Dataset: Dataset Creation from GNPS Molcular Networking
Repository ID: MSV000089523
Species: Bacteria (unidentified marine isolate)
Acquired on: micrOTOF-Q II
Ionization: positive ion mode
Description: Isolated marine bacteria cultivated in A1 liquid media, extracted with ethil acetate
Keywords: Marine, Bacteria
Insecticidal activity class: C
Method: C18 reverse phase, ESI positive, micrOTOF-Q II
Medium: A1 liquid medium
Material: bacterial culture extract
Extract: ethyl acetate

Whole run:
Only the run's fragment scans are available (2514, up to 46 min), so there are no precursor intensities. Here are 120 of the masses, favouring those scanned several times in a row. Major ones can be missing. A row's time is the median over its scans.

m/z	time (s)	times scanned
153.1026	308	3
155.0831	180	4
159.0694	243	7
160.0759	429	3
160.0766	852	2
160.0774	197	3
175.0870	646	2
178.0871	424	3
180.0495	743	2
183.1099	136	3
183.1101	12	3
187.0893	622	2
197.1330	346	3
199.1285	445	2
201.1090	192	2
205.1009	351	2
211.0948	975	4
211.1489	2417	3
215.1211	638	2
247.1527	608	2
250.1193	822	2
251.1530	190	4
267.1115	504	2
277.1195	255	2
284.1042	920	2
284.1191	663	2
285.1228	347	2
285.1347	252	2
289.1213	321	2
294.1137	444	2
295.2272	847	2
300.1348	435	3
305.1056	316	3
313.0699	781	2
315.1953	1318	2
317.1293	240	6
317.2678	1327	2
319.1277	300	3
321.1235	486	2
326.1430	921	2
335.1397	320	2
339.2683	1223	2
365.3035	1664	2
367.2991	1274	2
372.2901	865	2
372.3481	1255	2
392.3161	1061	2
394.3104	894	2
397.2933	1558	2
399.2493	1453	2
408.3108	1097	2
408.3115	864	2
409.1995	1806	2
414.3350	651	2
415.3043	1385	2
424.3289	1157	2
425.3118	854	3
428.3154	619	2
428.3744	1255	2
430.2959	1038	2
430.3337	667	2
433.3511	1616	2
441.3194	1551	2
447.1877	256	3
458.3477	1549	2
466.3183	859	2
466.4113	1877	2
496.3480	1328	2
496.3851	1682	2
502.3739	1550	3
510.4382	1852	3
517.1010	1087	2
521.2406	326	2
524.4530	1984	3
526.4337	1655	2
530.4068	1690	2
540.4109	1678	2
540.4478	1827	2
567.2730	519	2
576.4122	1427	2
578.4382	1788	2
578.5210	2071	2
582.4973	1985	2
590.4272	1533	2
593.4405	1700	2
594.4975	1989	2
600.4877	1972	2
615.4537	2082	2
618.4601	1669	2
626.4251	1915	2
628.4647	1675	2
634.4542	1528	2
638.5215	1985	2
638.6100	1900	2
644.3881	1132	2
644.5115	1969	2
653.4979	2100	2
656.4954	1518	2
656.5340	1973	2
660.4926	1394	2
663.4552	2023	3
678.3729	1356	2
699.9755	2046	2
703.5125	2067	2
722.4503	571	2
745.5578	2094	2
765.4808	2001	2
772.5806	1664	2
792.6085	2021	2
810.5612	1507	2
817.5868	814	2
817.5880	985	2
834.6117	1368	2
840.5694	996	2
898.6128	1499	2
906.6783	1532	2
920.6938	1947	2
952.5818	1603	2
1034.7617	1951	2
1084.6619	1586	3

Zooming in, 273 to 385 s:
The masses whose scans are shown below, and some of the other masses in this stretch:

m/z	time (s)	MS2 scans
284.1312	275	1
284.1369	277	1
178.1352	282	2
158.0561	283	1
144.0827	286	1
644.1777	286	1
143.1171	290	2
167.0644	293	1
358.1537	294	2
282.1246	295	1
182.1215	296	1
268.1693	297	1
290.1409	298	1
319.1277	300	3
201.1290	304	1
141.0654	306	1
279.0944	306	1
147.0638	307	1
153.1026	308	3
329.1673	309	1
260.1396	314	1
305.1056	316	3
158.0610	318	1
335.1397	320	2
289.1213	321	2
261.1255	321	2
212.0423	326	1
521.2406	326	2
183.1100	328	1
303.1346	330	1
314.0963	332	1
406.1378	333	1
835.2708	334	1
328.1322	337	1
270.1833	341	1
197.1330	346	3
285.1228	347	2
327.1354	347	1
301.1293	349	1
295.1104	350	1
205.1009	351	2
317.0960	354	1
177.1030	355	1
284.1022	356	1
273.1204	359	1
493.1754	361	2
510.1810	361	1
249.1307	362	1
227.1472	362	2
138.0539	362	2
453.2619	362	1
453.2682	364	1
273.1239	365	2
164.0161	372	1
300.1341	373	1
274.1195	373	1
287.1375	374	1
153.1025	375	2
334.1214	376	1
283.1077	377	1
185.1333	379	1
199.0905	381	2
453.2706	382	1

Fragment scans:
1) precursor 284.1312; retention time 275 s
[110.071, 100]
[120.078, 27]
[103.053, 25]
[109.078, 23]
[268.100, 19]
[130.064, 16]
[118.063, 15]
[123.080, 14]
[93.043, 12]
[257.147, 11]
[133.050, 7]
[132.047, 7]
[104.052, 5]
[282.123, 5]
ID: Formula candidates: C14H22NO3S+ 0.14. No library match.

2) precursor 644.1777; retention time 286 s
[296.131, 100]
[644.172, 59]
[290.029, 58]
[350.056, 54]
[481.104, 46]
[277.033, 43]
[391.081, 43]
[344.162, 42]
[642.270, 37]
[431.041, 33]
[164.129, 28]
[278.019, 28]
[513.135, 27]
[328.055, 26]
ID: Formula candidates: C34H30NO12+ 0.08. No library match.

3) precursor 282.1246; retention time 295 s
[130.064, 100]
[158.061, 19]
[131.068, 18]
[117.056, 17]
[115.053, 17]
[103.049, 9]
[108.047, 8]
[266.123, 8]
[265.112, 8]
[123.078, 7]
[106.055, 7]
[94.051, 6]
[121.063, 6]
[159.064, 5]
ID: Fragments: 130.064 C9H8N+, 115.053 C9H7+, 103.049 C3H7N2O2+. Ion C16H16N3O2+, likely [M+H]+ of C16H15N3O2; structure open. (p = 0.94) Class: Indoles and derivatives.

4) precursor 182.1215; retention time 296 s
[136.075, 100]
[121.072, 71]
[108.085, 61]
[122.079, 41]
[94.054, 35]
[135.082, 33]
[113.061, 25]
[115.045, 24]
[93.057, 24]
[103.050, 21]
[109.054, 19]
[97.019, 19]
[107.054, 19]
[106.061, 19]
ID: No confident formula. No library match.

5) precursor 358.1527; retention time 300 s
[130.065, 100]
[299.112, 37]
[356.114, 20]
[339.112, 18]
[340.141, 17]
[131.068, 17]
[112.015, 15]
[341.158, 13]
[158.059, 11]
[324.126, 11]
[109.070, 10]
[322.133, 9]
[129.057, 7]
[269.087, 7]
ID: Precursor loses H2O to 340.141. Fragments with one fitting formula: 130.065 C9H8N+. Commonly read as 130.065 (indole methylene), though other structures fit. No confident formula. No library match.

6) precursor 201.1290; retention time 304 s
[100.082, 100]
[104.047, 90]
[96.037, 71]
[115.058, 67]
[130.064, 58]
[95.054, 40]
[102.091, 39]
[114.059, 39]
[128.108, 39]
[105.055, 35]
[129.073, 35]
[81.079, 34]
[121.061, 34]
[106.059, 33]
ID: No confident formula. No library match.

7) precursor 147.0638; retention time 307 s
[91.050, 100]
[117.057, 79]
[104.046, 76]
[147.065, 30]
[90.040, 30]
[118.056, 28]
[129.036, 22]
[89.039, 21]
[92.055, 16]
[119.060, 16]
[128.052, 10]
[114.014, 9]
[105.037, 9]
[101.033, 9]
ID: Ion formula C9H8NO+; adduct and structure open. What was isolated is the M+1 isotope of that ion.

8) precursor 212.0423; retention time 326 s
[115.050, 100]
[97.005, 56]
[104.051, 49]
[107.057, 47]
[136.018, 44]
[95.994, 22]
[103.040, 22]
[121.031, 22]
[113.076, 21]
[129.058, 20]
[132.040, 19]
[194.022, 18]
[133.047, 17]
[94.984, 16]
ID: No confident formula. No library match.

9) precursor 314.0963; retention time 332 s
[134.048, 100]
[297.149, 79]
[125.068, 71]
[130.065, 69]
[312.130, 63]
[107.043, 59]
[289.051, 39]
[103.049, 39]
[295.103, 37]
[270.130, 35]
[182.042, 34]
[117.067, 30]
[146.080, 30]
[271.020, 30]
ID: Fragments with one fitting formula: 146.080 C6H12NO3+, 130.065 C9H8N+, 103.049 C3H7N2O2+. Commonly read as 130.065 (indole methylene), though other structures fit. No confident formula. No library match.

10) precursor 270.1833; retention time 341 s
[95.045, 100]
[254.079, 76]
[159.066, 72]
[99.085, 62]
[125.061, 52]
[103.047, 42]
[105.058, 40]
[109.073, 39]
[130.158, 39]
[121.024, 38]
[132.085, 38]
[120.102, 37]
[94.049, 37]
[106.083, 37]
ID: Fragments with one fitting formula: 130.158 C8H20N+, 120.102 C5H14NO2+. No confident formula. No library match.

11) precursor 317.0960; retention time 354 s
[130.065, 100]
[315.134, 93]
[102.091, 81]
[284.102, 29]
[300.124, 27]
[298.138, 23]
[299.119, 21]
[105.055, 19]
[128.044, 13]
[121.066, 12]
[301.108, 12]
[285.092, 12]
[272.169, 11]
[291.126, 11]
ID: Fragments with one fitting formula: 130.065 C9H8N+. Commonly read as 130.065 (indole methylene), though other structures fit. No confident formula. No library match.

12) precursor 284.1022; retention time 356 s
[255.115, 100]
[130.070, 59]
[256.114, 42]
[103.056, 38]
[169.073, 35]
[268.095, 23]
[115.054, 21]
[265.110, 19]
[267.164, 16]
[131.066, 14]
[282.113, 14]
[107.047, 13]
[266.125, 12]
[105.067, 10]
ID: Fragments with one fitting formula: 115.054 C9H7+. No confident formula. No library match.

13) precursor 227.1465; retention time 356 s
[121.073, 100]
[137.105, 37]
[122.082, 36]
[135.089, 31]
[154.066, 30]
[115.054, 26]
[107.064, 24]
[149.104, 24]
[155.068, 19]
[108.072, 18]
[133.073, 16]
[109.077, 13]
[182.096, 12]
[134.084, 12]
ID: No confident formula. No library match.

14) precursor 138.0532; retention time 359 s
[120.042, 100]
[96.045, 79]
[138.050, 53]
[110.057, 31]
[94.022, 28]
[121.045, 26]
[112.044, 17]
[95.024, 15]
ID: Precursor loses H2O to 120.042, CO to 110.057. Formula candidates: C5H9NNaO2+ 0.19. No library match.

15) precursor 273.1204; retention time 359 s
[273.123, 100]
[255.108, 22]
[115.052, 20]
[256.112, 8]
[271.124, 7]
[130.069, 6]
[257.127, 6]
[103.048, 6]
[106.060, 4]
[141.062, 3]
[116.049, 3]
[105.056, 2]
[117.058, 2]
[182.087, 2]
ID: Precursor loses H2O to 255.108. No confident formula. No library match.

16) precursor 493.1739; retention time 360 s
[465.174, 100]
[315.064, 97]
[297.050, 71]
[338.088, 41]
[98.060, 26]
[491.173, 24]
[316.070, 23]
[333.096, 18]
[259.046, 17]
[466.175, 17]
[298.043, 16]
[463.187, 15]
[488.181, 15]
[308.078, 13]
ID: Precursor loses CO to 465.174. No confident formula. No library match.

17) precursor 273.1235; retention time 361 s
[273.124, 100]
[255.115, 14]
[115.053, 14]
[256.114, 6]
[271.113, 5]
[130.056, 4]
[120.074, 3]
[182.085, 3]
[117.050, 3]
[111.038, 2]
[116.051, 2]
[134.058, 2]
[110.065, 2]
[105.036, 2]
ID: Ion formula probably C15H17N2O3+. This scan alone may not settle the call.

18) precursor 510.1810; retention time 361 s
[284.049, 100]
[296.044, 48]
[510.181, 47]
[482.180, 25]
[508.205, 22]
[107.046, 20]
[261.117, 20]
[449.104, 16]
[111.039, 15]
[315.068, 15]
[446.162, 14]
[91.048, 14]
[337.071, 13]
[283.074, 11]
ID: Precursor loses CO to 482.180, CH2O2 + H2O to 446.162. No confident formula. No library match.

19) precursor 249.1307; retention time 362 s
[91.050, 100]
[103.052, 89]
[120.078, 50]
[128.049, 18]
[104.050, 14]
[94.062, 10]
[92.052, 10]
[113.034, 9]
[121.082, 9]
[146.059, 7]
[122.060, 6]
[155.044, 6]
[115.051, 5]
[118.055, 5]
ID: No confident formula. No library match.

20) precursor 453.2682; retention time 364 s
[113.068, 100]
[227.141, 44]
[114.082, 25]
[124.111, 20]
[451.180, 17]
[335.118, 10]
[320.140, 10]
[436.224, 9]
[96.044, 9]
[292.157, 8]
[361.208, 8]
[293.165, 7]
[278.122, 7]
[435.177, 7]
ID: Fragments with one fitting formula: 124.111 C8H14N+. No confident formula. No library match.

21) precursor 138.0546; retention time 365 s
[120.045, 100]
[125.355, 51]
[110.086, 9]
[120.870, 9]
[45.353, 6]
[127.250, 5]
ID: Ion formula probably C7H8NO2+. (p = 0.83)

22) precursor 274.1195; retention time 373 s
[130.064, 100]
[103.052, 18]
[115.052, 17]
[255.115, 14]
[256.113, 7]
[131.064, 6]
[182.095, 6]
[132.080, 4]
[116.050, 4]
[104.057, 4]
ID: Ion formula probably C14H16N3O3+. This scan alone may not settle the call. (p = 0.72)

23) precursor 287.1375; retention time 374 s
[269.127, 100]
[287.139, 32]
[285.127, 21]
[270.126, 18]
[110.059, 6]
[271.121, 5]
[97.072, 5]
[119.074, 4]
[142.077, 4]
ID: Assigned ions: 110.059 C6H8NO+, 97.072 C3H10N2Na+. Ion formula probably C14H20N2NaO3+.

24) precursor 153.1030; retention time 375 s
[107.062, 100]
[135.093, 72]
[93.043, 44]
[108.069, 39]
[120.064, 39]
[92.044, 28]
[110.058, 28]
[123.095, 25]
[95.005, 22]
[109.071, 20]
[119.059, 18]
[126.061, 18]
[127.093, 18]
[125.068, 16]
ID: Ion formula C8H13N2O+; adduct and structure open. This scan alone may not settle the call. Much of the strong signal is not assigned to this ion.

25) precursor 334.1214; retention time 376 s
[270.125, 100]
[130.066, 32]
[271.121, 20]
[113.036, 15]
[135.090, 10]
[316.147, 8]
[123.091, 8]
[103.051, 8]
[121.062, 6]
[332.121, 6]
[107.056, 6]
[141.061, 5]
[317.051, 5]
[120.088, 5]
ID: Fragments with one fitting formula: 130.066 C9H8N+, 123.091 C7H11N2+. Commonly read as 130.066 (indole methylene), though other structures fit. No confident formula. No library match.

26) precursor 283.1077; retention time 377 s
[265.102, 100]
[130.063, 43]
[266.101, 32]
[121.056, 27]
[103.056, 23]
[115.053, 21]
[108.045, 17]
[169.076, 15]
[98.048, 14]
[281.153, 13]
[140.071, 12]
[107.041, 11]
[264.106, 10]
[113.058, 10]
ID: Fragments with one fitting formula: 140.071 C7H10NO2+. No confident formula. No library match.

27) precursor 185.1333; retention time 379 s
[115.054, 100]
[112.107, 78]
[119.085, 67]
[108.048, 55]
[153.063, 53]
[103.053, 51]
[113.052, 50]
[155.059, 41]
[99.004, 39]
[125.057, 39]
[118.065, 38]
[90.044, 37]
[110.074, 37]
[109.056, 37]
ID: Assigned ions: 119.085 C9H11+, 115.054 C9H7+, 103.053 C8H7+. Ion formula probably C14H17+. Much of the strong signal is not assigned to this ion.

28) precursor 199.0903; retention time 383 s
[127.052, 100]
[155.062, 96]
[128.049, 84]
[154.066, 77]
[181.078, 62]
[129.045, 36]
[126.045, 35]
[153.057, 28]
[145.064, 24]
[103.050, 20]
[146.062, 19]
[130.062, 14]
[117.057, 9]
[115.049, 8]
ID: Precursor loses H2O to 181.078. No confident formula. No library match.

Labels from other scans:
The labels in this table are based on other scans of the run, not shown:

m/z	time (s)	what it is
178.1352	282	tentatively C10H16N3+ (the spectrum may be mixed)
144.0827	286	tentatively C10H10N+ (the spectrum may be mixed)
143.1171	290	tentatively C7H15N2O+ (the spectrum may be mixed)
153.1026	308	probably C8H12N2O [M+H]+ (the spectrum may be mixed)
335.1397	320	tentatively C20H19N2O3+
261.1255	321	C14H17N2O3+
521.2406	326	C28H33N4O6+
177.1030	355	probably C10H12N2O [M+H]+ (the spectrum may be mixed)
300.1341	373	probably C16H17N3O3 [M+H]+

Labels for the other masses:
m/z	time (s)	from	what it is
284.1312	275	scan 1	unlabelled
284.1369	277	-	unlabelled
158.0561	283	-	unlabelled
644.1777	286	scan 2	unlabelled
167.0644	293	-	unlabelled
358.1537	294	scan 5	unlabelled
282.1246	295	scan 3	probably C16H15N3O2 [M+H]+
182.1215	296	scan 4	unlabelled
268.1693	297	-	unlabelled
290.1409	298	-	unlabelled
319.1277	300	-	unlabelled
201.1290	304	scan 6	unlabelled
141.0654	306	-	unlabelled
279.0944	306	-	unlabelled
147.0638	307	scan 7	perhaps an isotope peak of C9H8NO+
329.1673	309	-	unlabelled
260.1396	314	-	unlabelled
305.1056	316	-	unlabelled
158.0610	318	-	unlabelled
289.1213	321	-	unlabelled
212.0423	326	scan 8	unlabelled
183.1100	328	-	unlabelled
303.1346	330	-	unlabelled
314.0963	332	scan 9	unlabelled
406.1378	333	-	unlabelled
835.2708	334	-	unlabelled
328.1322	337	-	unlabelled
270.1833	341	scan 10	unlabelled
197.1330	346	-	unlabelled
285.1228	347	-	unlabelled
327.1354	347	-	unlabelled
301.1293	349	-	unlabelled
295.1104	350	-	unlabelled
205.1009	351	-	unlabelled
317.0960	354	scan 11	unlabelled
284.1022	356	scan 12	unlabelled
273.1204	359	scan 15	unlabelled
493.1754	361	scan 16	unlabelled
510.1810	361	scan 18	unlabelled
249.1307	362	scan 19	unlabelled
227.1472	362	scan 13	unlabelled
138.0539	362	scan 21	tentatively C7H8NO2+
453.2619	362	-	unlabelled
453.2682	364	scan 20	unlabelled
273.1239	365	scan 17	tentatively C15H17N2O3+
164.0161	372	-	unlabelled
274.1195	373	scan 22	tentatively C14H16N3O3+
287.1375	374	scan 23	tentatively C14H20N2NaO3+
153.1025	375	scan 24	probably C8H13N2O+ (the spectrum may be mixed)
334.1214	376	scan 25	unlabelled
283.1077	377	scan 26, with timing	probably [M+H-NH3]+ of the molecule that gives 300.1341 (C16H17N3O3)
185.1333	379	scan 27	tentatively C14H17+ (the spectrum may be mixed)
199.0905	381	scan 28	unlabelled
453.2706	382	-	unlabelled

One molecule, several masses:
- At 373 s, 2 masses probably come from one molecule, C16H17N3O3: 300.1341 [M+H]+ and 283.1077 [M+H-NH3]+.